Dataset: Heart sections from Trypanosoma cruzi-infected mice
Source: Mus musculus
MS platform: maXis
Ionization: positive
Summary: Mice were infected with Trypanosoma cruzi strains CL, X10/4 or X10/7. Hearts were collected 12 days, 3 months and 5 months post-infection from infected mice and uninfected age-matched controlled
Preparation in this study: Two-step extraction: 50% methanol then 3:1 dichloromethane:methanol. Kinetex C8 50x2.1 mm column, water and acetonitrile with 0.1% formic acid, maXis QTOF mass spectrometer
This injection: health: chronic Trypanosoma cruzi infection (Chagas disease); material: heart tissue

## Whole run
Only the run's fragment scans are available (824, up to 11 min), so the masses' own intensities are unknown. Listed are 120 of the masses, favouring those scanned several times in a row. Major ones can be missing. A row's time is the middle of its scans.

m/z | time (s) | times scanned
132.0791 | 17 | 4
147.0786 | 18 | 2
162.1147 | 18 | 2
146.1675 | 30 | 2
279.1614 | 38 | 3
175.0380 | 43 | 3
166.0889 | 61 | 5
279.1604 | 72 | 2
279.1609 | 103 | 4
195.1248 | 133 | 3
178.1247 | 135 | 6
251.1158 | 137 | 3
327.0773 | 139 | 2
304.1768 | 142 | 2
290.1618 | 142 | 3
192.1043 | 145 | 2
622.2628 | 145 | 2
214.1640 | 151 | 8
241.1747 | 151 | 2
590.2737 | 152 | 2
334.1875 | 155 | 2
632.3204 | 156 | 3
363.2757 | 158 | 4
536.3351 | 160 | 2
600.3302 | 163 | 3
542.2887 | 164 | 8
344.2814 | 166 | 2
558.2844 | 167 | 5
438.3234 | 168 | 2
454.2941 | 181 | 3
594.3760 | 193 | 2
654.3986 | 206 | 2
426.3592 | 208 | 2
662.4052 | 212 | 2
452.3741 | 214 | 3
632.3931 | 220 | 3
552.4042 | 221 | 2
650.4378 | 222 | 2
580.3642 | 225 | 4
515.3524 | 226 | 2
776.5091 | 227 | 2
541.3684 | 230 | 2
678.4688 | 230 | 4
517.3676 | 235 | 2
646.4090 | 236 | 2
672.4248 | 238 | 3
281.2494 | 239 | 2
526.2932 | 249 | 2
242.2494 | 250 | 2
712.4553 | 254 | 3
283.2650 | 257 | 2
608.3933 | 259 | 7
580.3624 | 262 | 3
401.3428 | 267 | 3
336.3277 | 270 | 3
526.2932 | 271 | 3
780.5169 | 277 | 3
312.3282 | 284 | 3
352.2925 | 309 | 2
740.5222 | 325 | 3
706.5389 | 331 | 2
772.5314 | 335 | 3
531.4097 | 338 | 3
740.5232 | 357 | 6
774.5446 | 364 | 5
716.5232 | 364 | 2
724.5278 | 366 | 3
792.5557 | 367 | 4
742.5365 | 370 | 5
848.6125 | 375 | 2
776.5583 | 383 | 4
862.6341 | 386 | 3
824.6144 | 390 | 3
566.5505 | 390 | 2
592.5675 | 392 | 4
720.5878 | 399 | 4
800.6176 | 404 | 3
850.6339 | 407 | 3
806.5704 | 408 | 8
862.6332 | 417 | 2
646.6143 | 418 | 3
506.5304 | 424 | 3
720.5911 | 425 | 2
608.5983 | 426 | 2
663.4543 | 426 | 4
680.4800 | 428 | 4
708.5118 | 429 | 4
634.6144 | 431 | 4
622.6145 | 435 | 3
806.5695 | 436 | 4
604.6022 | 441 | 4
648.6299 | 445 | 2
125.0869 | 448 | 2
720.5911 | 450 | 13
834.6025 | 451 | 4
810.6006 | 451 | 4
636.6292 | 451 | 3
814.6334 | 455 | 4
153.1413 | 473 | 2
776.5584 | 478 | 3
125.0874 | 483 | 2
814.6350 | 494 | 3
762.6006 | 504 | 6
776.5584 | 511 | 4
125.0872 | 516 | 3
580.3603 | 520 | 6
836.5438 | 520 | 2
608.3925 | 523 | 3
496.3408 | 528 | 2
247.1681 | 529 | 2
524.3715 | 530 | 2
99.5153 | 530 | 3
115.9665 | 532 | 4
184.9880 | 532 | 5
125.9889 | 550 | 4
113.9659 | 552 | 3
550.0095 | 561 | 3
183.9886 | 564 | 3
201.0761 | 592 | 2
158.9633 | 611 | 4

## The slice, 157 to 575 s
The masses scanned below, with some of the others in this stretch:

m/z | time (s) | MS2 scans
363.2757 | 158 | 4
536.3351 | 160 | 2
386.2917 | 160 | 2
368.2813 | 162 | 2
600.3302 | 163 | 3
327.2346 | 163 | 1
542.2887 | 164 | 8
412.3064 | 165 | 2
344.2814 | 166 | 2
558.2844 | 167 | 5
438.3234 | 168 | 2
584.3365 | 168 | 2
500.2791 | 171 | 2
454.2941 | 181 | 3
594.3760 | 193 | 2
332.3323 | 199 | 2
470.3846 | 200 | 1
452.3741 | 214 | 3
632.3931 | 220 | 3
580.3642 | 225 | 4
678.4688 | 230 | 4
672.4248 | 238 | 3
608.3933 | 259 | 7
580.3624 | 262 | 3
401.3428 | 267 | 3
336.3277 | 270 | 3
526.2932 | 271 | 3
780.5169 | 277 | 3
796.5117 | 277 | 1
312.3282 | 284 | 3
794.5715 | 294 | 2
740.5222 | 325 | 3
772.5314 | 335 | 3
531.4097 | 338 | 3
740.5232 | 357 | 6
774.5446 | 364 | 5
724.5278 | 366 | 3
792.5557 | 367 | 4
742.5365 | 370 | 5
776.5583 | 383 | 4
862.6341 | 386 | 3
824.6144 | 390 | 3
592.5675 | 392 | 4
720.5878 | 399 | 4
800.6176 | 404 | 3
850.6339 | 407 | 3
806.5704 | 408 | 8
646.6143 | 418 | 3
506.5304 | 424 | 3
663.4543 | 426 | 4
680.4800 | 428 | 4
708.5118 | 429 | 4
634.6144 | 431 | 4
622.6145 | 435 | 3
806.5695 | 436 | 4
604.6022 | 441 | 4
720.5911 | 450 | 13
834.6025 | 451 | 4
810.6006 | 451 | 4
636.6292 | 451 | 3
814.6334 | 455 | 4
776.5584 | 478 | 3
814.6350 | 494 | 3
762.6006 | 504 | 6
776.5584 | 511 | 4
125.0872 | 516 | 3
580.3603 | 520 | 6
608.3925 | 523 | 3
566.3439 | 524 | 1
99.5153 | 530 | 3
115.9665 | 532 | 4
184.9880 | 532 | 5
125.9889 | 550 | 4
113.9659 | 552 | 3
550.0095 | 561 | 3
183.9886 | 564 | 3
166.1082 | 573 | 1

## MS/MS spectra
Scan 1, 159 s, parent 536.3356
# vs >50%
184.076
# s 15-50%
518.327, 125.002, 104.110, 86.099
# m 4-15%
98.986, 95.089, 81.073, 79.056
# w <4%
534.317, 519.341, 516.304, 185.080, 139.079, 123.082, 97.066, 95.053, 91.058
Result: Tentative composition C26H51NO8P+. Another ion of the same compound would help confirm this.
Annotated peaks:
  518.327 = C26H49NO7P+ (H2O lost)

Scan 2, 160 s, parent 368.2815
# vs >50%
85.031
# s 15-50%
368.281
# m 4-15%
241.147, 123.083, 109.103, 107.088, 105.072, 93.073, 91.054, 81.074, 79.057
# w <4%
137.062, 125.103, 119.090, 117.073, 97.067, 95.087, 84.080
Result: Ion formula C21H38NO4+; adduct and structure open. This scan alone may not settle the call. Some main peaks are unassigned, so the spectrum may be mixed.

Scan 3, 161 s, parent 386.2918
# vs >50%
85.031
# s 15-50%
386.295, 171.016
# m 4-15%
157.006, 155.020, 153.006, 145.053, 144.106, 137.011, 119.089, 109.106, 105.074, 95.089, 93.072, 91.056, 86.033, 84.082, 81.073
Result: Tentative composition C21H40NO5+. This scan alone may not settle the call. Some main peaks are unassigned, so the spectrum may be mixed.

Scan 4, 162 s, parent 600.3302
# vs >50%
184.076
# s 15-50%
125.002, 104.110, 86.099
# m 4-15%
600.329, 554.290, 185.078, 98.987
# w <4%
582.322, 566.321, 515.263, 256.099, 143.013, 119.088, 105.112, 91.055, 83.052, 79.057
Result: Ion C30H51NO9P+, likely [M+H]+ of C30H50NO9P; structure open. Class: Glycerophospholipids.
Annotated peaks:
  554.290 = C28H45NO8P+ (C2H6O lost)
  600.329 = C30H51NO9P+ (precursor)

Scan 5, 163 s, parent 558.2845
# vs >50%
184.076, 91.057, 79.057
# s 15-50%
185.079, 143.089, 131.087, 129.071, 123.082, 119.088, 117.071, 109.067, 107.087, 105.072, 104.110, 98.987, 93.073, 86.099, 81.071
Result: Fragments with one fitting formula: 129.071 C10H9+.

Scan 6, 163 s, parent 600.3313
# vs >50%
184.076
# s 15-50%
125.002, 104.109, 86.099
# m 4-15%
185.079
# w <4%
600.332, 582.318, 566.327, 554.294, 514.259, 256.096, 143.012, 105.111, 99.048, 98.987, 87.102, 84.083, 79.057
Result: Ion C30H51NO9P+, likely [M+H]+ of C30H50NO9P; structure open. Class: Glycerophospholipids.

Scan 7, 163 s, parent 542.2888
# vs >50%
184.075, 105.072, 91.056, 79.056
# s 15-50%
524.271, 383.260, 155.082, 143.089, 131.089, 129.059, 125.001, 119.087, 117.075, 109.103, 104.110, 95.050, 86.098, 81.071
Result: Fragments with one fitting formula: 95.050 C6H7O+.

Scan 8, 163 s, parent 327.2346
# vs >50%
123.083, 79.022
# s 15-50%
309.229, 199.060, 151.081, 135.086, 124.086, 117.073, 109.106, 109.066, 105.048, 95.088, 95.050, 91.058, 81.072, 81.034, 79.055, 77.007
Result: Fragments with one fitting formula: 95.050 C6H7O+, 81.034 C5H5O+, 79.055 C6H7+.

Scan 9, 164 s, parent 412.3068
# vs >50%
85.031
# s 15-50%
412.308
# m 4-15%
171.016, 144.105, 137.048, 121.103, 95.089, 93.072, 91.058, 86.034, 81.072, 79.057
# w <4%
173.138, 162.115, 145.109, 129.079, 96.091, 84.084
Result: Ion formula C23H42NO5+; adduct and structure open. This scan alone may not settle the call. Some main peaks are unassigned, so the spectrum may be mixed.

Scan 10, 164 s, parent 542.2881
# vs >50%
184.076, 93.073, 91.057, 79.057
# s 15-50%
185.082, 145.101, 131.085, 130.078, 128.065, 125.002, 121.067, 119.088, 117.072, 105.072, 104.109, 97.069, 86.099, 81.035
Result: Fragments with one fitting formula: 145.101 C11H13+.

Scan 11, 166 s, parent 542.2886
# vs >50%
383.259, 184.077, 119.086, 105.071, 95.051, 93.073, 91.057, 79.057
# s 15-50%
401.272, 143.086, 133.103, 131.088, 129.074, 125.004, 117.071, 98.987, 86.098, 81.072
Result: Tentative composition C27H45NO8P+.

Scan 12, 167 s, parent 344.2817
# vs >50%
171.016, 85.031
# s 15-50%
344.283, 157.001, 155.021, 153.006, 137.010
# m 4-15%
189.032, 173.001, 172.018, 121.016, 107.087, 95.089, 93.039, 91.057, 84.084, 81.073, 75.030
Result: Tentative composition C19H38NO4+. Some main peaks are unassigned, so the spectrum may be mixed.

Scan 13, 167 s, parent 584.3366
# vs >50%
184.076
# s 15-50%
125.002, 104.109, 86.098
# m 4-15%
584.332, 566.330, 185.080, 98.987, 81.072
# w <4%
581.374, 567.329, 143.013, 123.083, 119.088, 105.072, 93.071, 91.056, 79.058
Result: Probably PC 22:5, C30H50NO8P, as [M+H]+. This scan alone may not settle the call.

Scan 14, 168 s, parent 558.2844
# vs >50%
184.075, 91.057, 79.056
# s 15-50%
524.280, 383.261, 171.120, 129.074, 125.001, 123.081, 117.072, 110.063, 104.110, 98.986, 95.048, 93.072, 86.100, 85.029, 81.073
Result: Fragments with one fitting formula: 123.081 C8H11O+, 85.029 C4H5O2+.

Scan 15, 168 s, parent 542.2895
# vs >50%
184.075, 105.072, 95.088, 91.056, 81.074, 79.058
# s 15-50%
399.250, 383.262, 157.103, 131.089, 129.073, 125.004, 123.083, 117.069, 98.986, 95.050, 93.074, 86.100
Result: Fragments with one fitting formula: 117.069 C9H9+, 95.050 C6H7O+.

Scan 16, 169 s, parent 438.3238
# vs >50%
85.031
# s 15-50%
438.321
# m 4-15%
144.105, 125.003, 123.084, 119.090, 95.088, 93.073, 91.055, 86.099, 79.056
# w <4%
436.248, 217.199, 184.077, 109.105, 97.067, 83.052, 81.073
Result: Tentative composition C25H44NO5+. This scan alone may not settle the call. Some main peaks are unassigned, so the spectrum may be mixed.

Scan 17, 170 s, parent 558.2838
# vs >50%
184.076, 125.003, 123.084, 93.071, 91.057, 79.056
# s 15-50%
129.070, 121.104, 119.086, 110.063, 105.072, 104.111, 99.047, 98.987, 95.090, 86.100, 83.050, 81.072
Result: Fragments with one fitting formula: 129.070 C10H9+, 119.086 C9H11+, 93.071 C7H9+, 83.050 C5H7O+.

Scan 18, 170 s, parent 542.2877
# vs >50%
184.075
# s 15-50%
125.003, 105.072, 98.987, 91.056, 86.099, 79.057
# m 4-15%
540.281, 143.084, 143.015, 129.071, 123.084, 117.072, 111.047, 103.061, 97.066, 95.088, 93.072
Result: Fragments with one fitting formula: 129.071 C10H9+.

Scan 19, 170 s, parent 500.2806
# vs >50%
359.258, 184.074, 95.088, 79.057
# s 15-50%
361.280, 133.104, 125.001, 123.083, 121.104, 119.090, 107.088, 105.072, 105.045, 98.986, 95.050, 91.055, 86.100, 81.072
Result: Tentative composition C25H43NO7P+. This scan alone may not settle the call. Some main peaks are unassigned, so the spectrum may be mixed.

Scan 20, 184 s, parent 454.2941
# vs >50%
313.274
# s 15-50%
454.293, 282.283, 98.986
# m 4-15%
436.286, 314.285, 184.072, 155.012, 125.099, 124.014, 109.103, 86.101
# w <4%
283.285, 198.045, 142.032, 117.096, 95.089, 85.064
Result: Ion formula C21H45NO7P+; adduct and structure open. This scan alone may not settle the call.
Annotated peaks:
  313.274 = C19H37O3+
  436.286 = C21H43NO6P+ (H2O lost)
  454.293 = C21H45NO7P+ (precursor)

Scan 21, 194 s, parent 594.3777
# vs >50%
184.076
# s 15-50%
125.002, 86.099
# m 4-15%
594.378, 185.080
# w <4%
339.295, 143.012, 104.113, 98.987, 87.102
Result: Probably PC 21:1;O, C29H57NO9P, as [M]+.

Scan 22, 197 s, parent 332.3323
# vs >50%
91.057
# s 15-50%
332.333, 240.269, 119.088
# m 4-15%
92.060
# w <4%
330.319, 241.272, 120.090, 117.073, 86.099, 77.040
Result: Ion formula C23H42N+; adduct and structure open. This scan alone may not settle the call. Some main peaks are unassigned, so the spectrum may be mixed.

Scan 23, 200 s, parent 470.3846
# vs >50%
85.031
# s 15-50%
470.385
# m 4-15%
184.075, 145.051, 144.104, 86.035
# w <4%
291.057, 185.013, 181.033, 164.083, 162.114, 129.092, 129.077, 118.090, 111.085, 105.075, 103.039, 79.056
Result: Ion formula C27H52NO5+; adduct and structure open. Another ion of the same compound would help confirm this. Some main peaks are unassigned, so the spectrum may be mixed.

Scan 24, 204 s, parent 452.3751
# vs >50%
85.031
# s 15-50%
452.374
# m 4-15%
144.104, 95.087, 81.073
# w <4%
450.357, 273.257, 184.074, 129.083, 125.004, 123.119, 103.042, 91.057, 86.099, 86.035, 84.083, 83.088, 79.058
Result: Ion formula C27H50NO4+; adduct and structure open. This scan alone may not settle the call. Some main peaks are unassigned, so the spectrum may be mixed.

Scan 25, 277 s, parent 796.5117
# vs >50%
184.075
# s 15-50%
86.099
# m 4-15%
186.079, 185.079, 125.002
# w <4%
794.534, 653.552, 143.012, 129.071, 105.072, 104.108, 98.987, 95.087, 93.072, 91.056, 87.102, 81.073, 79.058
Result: Tentative composition C41H76NNaO10P+. Another ion of the same compound would help confirm this.

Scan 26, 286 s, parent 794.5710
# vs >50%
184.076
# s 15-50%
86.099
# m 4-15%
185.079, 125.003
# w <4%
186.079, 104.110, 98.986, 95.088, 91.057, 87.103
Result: Tentative composition C45H81NO8P+.

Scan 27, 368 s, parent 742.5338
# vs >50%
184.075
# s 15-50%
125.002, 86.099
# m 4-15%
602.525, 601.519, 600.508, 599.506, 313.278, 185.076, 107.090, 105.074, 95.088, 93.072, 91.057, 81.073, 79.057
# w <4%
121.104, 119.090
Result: Tentative composition C41H77NO8P+. This scan alone may not settle the call.
Annotated peaks:
  599.506 = C39H67O4+
  600.508 = C35H71NO4P+
  601.519 = C39H69O4+

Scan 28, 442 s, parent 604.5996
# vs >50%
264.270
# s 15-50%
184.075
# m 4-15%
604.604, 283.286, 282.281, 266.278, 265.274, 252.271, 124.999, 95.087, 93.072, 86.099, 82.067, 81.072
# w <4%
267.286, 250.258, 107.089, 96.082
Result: Tentatively the lipid Cer 40:1;O2 (C40H79NO3, [M+H-H2O]+).
Annotated peaks:
  264.270 = C18H34N+
  282.281 = C18H36NO+
  604.604 = C40H78NO2+ (precursor)

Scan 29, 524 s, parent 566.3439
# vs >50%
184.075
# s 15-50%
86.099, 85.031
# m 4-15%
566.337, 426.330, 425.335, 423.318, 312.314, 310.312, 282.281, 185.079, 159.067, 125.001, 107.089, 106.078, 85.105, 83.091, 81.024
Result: Tentative composition C27H53NO9P+.
Annotated peaks:
  282.281 = C18H36NO+
  310.312 = C20H40NO+

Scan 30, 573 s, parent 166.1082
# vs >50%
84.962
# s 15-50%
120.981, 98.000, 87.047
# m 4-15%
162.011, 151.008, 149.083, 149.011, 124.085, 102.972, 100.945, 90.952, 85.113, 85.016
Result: Tentative composition C6H16NO4+. The call may need more than this one scan. Some main peaks are unassigned, so the spectrum may be mixed.

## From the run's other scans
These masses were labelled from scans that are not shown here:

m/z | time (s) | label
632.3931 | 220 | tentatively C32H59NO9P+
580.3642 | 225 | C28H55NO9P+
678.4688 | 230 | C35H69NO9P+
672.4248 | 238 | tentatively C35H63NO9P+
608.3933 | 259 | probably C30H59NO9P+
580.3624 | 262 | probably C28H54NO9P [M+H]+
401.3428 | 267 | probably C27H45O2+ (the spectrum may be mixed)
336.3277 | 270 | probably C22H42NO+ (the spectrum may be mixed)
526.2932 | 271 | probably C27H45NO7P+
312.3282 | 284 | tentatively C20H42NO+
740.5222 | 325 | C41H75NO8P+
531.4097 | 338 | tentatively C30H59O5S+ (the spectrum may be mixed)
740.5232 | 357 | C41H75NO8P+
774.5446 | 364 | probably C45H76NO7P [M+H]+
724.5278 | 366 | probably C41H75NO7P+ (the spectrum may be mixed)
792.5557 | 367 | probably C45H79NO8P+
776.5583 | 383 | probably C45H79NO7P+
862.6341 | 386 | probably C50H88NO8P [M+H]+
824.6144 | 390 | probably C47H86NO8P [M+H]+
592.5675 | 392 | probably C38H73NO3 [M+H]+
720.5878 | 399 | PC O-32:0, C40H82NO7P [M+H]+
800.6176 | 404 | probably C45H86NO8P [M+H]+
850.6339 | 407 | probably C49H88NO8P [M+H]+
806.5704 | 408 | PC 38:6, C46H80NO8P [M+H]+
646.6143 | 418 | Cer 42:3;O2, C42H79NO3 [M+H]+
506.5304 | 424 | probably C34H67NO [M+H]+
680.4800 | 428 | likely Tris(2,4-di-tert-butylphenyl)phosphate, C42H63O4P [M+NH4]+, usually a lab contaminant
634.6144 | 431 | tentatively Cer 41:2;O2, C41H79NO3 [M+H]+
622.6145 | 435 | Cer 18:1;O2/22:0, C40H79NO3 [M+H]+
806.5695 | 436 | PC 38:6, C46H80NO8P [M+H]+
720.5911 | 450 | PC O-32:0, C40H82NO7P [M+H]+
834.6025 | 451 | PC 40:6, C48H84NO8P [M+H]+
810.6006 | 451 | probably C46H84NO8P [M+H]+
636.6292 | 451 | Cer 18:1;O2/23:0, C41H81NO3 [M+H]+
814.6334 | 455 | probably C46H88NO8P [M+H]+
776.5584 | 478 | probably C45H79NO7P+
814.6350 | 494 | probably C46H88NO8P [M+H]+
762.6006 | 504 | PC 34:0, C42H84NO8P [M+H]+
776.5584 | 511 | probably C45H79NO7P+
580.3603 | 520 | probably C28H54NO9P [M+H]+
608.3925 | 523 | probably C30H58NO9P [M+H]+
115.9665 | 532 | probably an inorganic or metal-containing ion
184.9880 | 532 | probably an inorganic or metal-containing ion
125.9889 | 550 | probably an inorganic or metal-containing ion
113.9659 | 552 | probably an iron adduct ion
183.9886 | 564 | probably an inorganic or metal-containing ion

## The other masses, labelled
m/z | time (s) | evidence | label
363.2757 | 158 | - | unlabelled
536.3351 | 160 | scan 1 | tentatively C26H51NO8P+
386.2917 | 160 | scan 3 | tentatively C21H40NO5+ (the spectrum may be mixed)
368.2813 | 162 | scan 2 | probably C21H38NO4+ (the spectrum may be mixed)
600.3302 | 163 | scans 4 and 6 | probably C30H50NO9P [M+H]+
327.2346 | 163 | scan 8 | unlabelled
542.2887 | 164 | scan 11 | tentatively C27H45NO8P+
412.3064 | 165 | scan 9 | probably C23H42NO5+ (the spectrum may be mixed)
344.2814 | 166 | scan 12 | tentatively C19H38NO4+ (the spectrum may be mixed)
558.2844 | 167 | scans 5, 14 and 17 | unlabelled
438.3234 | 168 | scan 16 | tentatively C25H44NO5+ (the spectrum may be mixed)
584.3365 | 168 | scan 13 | likely PC 22:5, C30H50NO8P [M+H]+
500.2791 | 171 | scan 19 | tentatively C25H43NO7P+ (the spectrum may be mixed)
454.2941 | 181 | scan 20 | probably C21H45NO7P+
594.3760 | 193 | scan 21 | likely PC 21:1;O, C29H57NO9P [M]+
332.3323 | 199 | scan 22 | probably C23H42N+ (the spectrum may be mixed)
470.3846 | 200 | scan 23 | probably C27H52NO5+ (the spectrum may be mixed)
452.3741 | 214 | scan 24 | probably C27H50NO4+ (the spectrum may be mixed)
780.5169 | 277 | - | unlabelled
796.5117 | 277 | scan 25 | tentatively C41H76NNaO10P+
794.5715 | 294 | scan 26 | tentatively C45H81NO8P+
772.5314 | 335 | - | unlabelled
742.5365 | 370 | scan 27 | tentatively C41H77NO8P+
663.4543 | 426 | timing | probably [M+H]+ of the molecule that gives 680.4800 (likely Tris(2,4-di-tert-butylphenyl)phosphate), usually a lab contaminant
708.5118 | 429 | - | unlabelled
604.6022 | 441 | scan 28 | tentatively Cer 40:1;O2, C40H79NO3 [M+H-H2O]+
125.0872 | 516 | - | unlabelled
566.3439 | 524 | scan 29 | tentatively C27H53NO9P+
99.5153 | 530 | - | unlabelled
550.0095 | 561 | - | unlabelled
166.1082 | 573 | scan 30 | tentatively C6H16NO4+ (the spectrum may be mixed)

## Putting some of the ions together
- At 428 s, 2 masses probably come from one molecule, likely Tris(2,4-di-tert-butylphenyl)phosphate (C42H63O4P), usually a lab contaminant: 680.4800 [M+NH4]+ and 663.4543 [M+H]+.